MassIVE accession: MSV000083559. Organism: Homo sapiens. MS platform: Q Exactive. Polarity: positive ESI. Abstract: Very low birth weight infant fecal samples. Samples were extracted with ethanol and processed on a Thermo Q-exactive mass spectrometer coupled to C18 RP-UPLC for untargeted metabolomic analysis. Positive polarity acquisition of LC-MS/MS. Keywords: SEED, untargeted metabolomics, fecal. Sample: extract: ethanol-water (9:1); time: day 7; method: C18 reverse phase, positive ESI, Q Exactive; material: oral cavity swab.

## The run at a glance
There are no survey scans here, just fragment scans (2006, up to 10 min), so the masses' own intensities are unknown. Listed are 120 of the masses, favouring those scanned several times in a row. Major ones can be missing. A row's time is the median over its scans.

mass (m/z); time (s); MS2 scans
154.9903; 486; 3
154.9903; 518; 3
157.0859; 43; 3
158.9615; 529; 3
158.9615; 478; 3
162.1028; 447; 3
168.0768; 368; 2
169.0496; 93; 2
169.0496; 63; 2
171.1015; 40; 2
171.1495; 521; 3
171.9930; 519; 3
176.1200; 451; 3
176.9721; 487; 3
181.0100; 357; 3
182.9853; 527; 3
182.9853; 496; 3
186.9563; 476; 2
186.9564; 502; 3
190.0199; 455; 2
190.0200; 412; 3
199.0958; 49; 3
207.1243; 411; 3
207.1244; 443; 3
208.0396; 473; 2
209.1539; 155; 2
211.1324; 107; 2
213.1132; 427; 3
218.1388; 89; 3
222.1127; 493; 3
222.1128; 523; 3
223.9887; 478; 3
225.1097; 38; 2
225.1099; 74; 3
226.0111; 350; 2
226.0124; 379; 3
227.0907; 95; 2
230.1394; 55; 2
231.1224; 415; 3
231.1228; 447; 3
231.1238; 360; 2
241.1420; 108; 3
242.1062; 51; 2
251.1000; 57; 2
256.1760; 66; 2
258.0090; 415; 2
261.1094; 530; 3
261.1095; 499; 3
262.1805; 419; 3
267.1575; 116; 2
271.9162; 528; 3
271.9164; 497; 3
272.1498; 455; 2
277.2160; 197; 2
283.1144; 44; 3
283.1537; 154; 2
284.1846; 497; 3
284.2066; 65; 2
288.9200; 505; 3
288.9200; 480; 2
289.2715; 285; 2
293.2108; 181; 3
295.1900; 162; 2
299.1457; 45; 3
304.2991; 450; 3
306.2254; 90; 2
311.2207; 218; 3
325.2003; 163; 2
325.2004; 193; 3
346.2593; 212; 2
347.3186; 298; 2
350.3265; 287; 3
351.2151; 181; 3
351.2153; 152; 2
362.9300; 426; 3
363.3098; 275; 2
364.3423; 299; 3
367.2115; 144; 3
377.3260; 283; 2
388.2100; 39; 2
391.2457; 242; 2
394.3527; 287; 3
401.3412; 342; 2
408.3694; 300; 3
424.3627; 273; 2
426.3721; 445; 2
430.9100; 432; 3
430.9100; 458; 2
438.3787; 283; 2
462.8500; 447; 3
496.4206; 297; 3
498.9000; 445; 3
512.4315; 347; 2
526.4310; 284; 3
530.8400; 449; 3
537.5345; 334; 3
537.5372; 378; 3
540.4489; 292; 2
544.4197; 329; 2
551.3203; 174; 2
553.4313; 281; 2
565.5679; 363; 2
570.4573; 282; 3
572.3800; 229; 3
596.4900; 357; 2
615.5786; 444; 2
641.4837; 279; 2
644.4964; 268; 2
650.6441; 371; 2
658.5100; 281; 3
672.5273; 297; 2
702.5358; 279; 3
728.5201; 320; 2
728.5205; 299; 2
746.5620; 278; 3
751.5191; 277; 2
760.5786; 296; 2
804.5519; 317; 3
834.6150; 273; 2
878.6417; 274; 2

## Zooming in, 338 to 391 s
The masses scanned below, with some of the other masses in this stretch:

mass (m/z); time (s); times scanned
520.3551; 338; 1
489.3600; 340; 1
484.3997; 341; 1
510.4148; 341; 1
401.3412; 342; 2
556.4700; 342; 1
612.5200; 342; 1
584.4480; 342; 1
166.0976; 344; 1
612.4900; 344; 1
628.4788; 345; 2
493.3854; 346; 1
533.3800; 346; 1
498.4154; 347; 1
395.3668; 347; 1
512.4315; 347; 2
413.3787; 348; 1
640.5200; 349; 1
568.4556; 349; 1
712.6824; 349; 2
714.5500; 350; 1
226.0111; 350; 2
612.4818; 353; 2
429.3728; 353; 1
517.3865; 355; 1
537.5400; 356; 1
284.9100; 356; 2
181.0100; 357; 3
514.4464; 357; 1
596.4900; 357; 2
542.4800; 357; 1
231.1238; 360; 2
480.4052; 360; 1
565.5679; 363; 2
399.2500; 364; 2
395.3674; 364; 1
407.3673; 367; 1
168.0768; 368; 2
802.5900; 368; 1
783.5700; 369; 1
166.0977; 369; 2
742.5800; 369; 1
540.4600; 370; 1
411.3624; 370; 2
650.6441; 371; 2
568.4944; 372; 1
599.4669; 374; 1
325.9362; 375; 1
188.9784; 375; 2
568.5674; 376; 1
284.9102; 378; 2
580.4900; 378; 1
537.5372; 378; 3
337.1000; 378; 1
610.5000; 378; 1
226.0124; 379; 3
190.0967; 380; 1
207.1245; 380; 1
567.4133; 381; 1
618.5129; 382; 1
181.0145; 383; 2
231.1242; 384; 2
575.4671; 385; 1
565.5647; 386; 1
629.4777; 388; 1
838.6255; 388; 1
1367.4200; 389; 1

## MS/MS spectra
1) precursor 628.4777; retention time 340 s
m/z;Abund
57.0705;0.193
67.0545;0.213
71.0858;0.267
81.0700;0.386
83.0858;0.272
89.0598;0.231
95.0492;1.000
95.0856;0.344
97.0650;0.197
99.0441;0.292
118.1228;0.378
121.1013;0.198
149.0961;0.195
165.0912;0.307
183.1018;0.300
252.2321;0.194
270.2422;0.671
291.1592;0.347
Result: Tentative composition C35H66NO8+.
Fragment ions: 57.0705 C4H9+ | 67.0545 C5H7+ | 71.0858 C5H11+ | 81.0700 C6H9+ | 83.0858 C6H11+ | 95.0492 C6H7O+ | 95.0856 C7H11+ | 97.0650 C6H9O+ | 99.0441 C5H7O2+ | 149.0961 C10H13O+ | 165.0912 C10H13O2+ | 183.1018 C10H15O3+ | 252.2321 C16H30NO+ | 270.2422 C16H32NO2+ | 291.1592 C17H23O4+

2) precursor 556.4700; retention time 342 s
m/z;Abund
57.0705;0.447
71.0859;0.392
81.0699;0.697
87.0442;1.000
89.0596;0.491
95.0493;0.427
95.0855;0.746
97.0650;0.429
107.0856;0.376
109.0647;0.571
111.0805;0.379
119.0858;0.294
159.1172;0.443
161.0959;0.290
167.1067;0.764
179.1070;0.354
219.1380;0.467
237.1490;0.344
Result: By mass alone: 159.1172 C12H15+, 119.0858 C9H11+, 107.0856 C8H11+, 95.0855 C7H11+, 89.0596 C4H9O2+, 87.0442 C4H7O2+, 81.0699 C6H9+, 71.0859 C5H11+, 57.0705 C4H9+. Commonly read as 89.0596 (polyethylene glycol unit), though other structures fit. No formula scored well. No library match.

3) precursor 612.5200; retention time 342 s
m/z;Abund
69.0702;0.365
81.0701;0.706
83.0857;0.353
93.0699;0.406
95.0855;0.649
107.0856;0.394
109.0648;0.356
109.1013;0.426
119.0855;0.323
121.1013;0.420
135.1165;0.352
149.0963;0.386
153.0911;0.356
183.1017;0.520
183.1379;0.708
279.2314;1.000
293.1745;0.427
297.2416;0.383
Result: Tentative composition C36H70NO6+.
Fragment ions: 69.0702 C5H9+ | 81.0701 C6H9+ | 83.0857 C6H11+ | 93.0699 C7H9+ | 95.0855 C7H11+ | 107.0856 C8H11+ | 109.0648 C7H9O+ | 109.1013 C8H13+ | 119.0855 C9H11+ | 135.1165 C10H15+ | 149.0963 C10H13O+ | 153.0911 C9H13O2+ | 183.1017 C10H15O3+ | 183.1379 C11H19O2+ | 279.2314 C18H31O2+ | 293.1745 C17H25O4+ | 297.2416 C18H33O3+

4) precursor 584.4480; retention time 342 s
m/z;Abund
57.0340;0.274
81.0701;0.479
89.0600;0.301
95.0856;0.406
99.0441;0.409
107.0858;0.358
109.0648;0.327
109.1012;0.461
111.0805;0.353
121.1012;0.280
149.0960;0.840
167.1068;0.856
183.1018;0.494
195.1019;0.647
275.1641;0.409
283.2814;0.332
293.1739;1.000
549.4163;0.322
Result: Tentative composition C33H62NO7+.
Fragment ions: 57.0340 C3H5O+ | 81.0701 C6H9+ | 95.0856 C7H11+ | 99.0441 C5H7O2+ | 107.0858 C8H11+ | 109.0648 C7H9O+ | 109.1012 C8H13+ | 111.0805 C7H11O+ | 149.0960 C10H13O+ | 167.1068 C10H15O2+ | 183.1018 C10H15O3+ | 195.1019 C11H15O3+ | 275.1641 C17H23O3+ | 293.1739 C17H25O4+ | 549.4163 C33H57O6+ (loss of H2O + NH3)

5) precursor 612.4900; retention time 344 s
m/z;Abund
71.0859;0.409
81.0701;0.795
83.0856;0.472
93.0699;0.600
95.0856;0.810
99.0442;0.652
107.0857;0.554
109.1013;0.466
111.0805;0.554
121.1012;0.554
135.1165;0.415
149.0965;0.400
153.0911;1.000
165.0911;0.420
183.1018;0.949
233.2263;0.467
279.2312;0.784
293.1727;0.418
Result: By mass alone: 135.1165 C10H15+, 109.1013 C8H13+, 107.0857 C8H11+, 95.0856 C7H11+, 93.0699 C7H9+, 83.0856 C6H11+, 81.0701 C6H9+, 71.0859 C5H11+. No formula scored well. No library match.

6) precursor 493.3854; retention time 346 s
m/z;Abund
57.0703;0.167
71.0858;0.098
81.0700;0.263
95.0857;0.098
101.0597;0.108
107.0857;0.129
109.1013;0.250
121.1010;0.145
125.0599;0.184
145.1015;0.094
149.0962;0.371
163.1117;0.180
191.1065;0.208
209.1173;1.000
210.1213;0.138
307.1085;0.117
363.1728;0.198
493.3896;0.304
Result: By mass alone: 145.1015 C11H13+, 109.1013 C8H13+, 107.0857 C8H11+, 95.0857 C7H11+, 81.0700 C6H9+, 71.0858 C5H11+, 57.0703 C4H9+. Ranked ion formulas (unconfirmed): C30H53O5+, score 0.16. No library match.

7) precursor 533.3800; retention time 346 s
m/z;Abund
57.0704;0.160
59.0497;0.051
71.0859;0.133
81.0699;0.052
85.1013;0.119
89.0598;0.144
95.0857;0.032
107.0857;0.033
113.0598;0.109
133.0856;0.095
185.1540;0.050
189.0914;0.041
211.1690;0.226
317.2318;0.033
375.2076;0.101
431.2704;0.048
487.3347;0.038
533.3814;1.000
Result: Likely formula C30H54O6 ([M+Na]+, ion C30H54NaO6+). This ion alone may not settle the call.
Fragment ions: 57.0704 C4H9+ | 59.0497 C3H7O+ | 71.0859 C5H11+ | 81.0699 C6H9+ | 85.1013 C6H13+ | 95.0857 C7H11+ | 107.0857 C8H11+ | 113.0598 C6H9O2+ | 185.1540 C11H21O2+ | 189.0914 C12H13O2+ | 211.1690 C13H23O2+ | 317.2318 C17H33O5+ | 533.3814 precursor

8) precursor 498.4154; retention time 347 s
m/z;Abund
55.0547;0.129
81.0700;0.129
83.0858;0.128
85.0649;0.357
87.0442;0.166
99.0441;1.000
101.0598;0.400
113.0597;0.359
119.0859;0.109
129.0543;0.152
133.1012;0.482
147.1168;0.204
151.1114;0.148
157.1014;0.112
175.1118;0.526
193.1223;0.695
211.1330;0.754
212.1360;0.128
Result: Tentative composition C29H56NO5+. This ion alone may not settle the call.
Fragment ions: 55.0547 C4H7+ | 81.0700 C6H9+ | 83.0858 C6H11+ | 85.0649 C5H9O+ | 87.0442 C4H7O2+ | 99.0441 C5H7O2+ | 101.0598 C5H9O2+ | 113.0597 C6H9O2+ | 119.0859 C9H11+ | 129.0543 C6H9O3+ | 133.1012 C10H13+ | 147.1168 C11H15+ | 151.1114 C10H15O+ | 157.1014 C12H13+ | 175.1118 C12H15O+ | 193.1223 C12H17O2+ | 211.1330 C12H19O3+

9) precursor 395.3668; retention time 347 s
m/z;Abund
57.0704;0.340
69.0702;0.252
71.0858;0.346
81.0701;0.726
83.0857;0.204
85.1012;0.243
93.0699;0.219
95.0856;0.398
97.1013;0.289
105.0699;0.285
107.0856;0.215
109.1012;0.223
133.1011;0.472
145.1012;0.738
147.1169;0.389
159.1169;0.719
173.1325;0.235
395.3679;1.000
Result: Likely formula C29H50O2 ([M+H-2H2O]+, ion C29H47+). Class: Steroids and steroid derivatives.
Fragment ions: 57.0704 C4H9+ | 69.0702 C5H9+ | 71.0858 C5H11+ | 81.0701 C6H9+ | 83.0857 C6H11+ | 85.1012 C6H13+ | 93.0699 C7H9+ | 95.0856 C7H11+ | 97.1013 C7H13+ | 105.0699 C8H9+ | 107.0856 C8H11+ | 109.1012 C8H13+ | 133.1011 C10H13+ | 145.1012 C11H13+ | 147.1169 C11H15+ | 159.1169 C12H15+ | 173.1325 C13H17+ | 395.3679 precursor

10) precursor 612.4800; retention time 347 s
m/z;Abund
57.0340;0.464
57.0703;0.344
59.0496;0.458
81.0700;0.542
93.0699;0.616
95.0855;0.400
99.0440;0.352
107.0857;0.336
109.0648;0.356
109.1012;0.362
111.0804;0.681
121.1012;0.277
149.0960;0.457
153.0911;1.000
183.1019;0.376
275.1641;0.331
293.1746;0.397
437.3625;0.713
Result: Likely formula C35H62O7 ([M+NH4]+, ion C35H66NO7+). This scan alone may not settle the call.
Fragment ions: 57.0340 C3H5O+ | 57.0703 C4H9+ | 59.0496 C3H7O+ | 81.0700 C6H9+ | 93.0699 C7H9+ | 95.0855 C7H11+ | 99.0440 C5H7O2+ | 107.0857 C8H11+ | 109.0648 C7H9O+ | 109.1012 C8H13+ | 111.0804 C7H11O+ | 149.0960 C10H13O+ | 153.0911 C9H13O2+ | 183.1019 C10H15O3+ | 275.1641 C17H23O3+ | 293.1746 C17H25O4+ | 437.3625 C27H49O4+

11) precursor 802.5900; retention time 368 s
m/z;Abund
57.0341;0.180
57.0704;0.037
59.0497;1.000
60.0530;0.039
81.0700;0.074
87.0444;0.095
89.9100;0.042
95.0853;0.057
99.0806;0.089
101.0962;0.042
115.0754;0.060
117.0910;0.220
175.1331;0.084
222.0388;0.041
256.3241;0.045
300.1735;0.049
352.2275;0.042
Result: By mass alone: 95.0853 C7H11+, 87.0444 C4H7O2+, 81.0700 C6H9+, 59.0497 C3H7O+, 57.0341 C3H5O+. No formula scored well. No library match.

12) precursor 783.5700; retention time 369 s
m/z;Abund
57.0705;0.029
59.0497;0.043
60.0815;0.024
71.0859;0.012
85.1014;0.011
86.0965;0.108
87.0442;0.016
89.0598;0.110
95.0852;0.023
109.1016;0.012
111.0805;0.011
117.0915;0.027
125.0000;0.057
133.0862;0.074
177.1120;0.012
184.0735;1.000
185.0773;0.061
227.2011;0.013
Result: By mass alone: 89.0598 C4H9O2+, 86.0965 C5H12N+. No formula scored well. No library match.

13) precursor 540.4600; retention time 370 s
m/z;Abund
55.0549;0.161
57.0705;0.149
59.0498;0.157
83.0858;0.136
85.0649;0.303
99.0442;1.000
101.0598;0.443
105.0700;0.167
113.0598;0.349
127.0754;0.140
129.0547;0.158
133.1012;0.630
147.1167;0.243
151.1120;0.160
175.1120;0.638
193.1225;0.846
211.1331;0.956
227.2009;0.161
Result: Tentative composition C32H62NO5+.
Fragment ions: 55.0549 C4H7+ | 57.0705 C4H9+ | 59.0498 C3H7O+ | 83.0858 C6H11+ | 85.0649 C5H9O+ | 99.0442 C5H7O2+ | 101.0598 C5H9O2+ | 105.0700 C8H9+ | 113.0598 C6H9O2+ | 127.0754 C7H11O2+ | 129.0547 C6H9O3+ | 133.1012 C10H13+ | 147.1167 C11H15+ | 151.1120 C10H15O+ | 175.1120 C12H15O+ | 193.1225 C12H17O2+ | 211.1331 C12H19O3+ | 227.2009 C14H27O2+

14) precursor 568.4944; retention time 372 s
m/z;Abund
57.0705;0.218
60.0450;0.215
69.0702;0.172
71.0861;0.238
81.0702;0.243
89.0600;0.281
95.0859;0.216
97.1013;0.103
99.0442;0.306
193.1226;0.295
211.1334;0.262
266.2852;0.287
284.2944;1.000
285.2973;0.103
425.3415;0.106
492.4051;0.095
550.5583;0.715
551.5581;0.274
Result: Tentative composition C34H66NO5+. The call may need more than this one scan.
Fragment ions: 57.0705 C4H9+ | 60.0450 C2H6NO+ | 69.0702 C5H9+ | 71.0861 C5H11+ | 81.0702 C6H9+ | 95.0859 C7H11+ | 97.1013 C7H13+ | 99.0442 C5H7O2+ | 193.1226 C12H17O2+ | 211.1334 C12H19O3+ | 266.2852 C18H36N+ | 284.2944 C18H38NO+
Ranked candidates for C34H65NO5 [M+H]+: CC(C)CCCCCCCCCCCC(=O)OC(CCCCCCCCCCCC(C)C)CC(=O)NCC(=O)O, p=0.21 | other, p=0.79

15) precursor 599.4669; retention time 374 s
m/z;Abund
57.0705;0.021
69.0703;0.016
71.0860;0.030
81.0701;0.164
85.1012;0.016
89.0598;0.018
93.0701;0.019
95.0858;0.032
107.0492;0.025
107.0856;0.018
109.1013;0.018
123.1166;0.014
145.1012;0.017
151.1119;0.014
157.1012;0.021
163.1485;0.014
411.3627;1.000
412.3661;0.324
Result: Likely formula C38H62O5 ([M+H]+, ion C38H63O5+). Class: Steroids and steroid derivatives.
Fragment ions: 81.0701 C6H9+ | 411.3627 C29H47O+
Ranked candidates for C38H62O5 [M+H]+: CCC(CCC(C)C1CCC2C3C(=O)C=C4CC(OC(=O)CCCCCCCC(=O)O)CCC4(C)C3CCC12C)C(C)C (in silico), p=0.13 | CCCCCCCCCCCCC=CC12C(=O)OC3(C)OC4(C)OC(=O)C(=CC1CCCCCCCCCCCC)C4C32, p=0.06 | other, p=0.81

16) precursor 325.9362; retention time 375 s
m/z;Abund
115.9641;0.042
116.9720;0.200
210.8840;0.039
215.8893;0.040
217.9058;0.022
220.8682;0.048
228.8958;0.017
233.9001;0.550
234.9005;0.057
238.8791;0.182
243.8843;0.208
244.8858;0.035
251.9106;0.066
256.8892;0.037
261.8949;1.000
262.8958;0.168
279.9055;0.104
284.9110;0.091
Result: Likely inorganic or metal-containing ion.

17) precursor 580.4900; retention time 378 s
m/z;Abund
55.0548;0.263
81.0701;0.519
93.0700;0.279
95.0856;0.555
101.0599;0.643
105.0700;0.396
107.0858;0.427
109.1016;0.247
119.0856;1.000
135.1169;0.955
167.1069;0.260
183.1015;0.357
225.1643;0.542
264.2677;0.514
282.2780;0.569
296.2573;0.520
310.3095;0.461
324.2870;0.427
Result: By mass alone: 135.1169 C10H15+, 119.0856 C9H11+, 109.1016 C8H13+, 107.0858 C8H11+, 105.0700 C8H9+, 95.0856 C7H11+, 93.0700 C7H9+, 81.0701 C6H9+, 55.0548 C4H7+. Ranked ion formulas (unconfirmed): C35H66NO5+, score 0.19. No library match.

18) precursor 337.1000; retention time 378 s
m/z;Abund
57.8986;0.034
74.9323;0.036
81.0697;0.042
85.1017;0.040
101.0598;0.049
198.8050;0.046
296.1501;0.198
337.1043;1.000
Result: By mass alone: 85.1017 C6H13+, 81.0697 C6H9+. No formula scored well. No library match.

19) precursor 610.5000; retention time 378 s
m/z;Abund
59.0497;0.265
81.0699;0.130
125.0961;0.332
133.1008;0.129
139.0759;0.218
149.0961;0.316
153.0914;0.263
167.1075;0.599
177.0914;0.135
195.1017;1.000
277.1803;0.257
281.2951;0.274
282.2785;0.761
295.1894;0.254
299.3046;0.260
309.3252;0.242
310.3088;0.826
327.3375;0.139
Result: By mass alone: 133.1008 C10H13+, 81.0699 C6H9+, 59.0497 C3H7O+. No formula scored well. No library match.

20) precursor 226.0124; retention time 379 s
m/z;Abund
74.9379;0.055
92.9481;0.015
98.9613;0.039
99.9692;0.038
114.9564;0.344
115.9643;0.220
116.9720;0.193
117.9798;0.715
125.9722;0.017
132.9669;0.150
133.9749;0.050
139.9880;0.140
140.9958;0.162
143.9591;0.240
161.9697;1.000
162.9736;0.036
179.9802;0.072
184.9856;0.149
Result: Likely inorganic or metal-containing ion.

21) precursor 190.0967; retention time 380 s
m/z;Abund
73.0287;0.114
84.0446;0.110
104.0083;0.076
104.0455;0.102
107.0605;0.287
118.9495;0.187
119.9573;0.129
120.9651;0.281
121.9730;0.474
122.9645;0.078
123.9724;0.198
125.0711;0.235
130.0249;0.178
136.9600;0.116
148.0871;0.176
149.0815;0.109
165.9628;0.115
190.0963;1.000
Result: Likely formula C10H11N3O ([M+H]+, ion C10H12N3O+).

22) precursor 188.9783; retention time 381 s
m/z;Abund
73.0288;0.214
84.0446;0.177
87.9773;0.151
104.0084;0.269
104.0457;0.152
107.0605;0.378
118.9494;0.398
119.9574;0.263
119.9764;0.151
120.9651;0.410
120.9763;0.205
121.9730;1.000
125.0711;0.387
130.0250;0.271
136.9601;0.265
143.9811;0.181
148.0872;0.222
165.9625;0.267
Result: Likely inorganic or metal-containing ion. This scan alone may not settle the call.

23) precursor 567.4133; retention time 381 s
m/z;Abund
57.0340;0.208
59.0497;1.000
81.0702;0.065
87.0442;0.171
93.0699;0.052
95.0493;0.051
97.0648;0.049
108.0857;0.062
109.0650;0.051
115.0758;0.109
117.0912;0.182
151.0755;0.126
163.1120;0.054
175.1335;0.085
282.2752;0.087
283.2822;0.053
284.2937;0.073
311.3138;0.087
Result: By mass alone: 115.0758 C6H11O2+, 93.0699 C7H9+, 87.0442 C4H7O2+, 81.0702 C6H9+, 59.0497 C3H7O+, 57.0340 C3H5O+. No formula scored well. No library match.

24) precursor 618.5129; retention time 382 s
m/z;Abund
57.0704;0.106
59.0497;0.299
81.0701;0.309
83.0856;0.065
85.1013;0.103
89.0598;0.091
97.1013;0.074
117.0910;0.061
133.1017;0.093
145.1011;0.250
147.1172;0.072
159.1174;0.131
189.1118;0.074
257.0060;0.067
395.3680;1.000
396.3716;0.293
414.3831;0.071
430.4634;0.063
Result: Tentative composition C38H68NO5+. This scan alone may not settle the call.
Fragment ions: 57.0704 C4H9+ | 59.0497 C3H7O+ | 81.0701 C6H9+ | 83.0856 C6H11+ | 85.1013 C6H13+ | 97.1013 C7H13+ | 117.0910 C6H13O2+ | 133.1017 C10H13+ | 145.1011 C11H13+ | 147.1172 C11H15+ | 159.1174 C12H15+ | 189.1118 C9H17O4+ | 395.3680 C29H47+

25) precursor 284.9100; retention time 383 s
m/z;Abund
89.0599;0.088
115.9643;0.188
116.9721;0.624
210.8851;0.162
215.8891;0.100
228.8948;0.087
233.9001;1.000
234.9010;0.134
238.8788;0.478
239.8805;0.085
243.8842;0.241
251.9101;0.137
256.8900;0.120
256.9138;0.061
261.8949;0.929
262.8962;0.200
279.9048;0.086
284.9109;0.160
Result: Likely inorganic or metal-containing ion.

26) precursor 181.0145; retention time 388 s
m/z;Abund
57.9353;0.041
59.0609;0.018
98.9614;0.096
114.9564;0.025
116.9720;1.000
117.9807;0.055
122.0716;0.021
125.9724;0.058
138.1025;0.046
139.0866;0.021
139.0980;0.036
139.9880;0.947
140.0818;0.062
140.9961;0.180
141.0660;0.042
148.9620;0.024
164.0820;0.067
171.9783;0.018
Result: Reads as nickel adduct ion (NiC6H9N3+).

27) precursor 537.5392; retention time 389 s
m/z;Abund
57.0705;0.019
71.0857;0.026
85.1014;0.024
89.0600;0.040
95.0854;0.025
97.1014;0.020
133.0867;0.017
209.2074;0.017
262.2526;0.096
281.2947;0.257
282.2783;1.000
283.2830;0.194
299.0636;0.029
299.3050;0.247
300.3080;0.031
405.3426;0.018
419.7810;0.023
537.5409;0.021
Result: [M+H]+ of C34H68N2O2; probably N-[2-(hexadecanoylamino)ethyl]hexadecanamide, CCCCCCCCCCCCCCCC(=O)NCCNC(=O)CCCCCCCCCCCCCCC or a near isomer. Class: Fatty Acyls.
Fragment ions: 262.2526 C18H32N+ | 281.2947 C18H37N2+ | 282.2783 C18H36NO+ | 299.3050 C18H39N2O+ | 537.5409 precursor

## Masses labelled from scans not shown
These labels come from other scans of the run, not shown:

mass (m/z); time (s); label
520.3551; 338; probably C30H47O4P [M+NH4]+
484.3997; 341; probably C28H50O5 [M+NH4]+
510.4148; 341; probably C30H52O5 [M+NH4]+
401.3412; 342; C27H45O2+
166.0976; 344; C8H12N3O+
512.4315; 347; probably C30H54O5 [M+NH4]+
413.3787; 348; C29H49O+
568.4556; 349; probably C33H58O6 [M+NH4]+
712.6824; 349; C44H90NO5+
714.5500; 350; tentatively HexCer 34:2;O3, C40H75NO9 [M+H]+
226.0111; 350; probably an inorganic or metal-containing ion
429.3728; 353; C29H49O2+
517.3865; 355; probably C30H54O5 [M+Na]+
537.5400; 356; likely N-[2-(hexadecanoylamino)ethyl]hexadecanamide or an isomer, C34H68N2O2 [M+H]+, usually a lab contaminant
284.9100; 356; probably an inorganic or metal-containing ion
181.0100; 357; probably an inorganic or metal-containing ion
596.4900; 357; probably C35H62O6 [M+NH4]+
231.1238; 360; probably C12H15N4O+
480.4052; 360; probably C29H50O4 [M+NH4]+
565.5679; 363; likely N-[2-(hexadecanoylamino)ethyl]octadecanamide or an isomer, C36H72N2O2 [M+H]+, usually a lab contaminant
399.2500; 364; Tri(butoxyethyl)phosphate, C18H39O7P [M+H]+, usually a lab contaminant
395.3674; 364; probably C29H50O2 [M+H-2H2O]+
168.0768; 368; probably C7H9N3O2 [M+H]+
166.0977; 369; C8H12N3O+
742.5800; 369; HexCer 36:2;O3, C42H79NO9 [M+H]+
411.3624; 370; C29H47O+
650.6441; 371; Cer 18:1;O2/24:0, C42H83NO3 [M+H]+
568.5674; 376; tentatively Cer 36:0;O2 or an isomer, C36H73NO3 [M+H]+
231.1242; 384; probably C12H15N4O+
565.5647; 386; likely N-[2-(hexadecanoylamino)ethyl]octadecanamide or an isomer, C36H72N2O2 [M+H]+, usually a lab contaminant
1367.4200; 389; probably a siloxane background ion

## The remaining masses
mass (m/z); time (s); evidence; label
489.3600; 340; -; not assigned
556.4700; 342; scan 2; not assigned
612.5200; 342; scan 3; tentatively C36H70NO6+
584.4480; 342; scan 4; tentatively C33H62NO7+
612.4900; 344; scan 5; not assigned
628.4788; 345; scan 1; tentatively C35H66NO8+
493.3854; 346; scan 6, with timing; probably [M+H]+ of the molecule that gives 510.4148 (C30H52O5)
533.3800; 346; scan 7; probably C30H54O6 [M+Na]+
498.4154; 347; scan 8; tentatively C29H56NO5+
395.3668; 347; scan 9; probably C29H50O2 [M+H-2H2O]+
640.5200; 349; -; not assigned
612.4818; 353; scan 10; probably C35H62O7 [M+NH4]+
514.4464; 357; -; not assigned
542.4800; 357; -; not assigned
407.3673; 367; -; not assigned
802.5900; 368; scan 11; not assigned
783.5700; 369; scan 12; not assigned
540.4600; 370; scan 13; tentatively C32H62NO5+
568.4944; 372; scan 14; tentatively C34H66NO5+
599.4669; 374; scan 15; probably C38H62O5 [M+H]+
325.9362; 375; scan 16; probably an inorganic or metal-containing ion
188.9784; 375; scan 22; probably an inorganic or metal-containing ion
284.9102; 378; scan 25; probably an inorganic or metal-containing ion
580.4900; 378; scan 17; not assigned
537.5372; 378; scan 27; likely N-[2-(hexadecanoylamino)ethyl]hexadecanamide or an isomer, C34H68N2O2 [M+H]+, usually a lab contaminant
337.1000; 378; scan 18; not assigned
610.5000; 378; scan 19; not assigned
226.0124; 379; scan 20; probably an inorganic or metal-containing ion
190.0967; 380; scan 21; probably C10H11N3O [M+H]+
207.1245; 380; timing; probably [M+NH4]+ of the molecule that gives 190.0967 (C10H11N3O)
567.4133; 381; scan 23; not assigned
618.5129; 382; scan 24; tentatively C38H68NO5+
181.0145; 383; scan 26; probably a nickel adduct ion
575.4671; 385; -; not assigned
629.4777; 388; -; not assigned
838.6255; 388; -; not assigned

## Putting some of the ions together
- At 341 s, 2 masses probably come from one molecule, C30H52O5: 510.4148 [M+NH4]+ and 493.3854 [M+H]+.
- At 380 s, 2 masses probably come from one molecule, C10H11N3O: 190.0967 [M+H]+ and 207.1245 [M+NH4]+.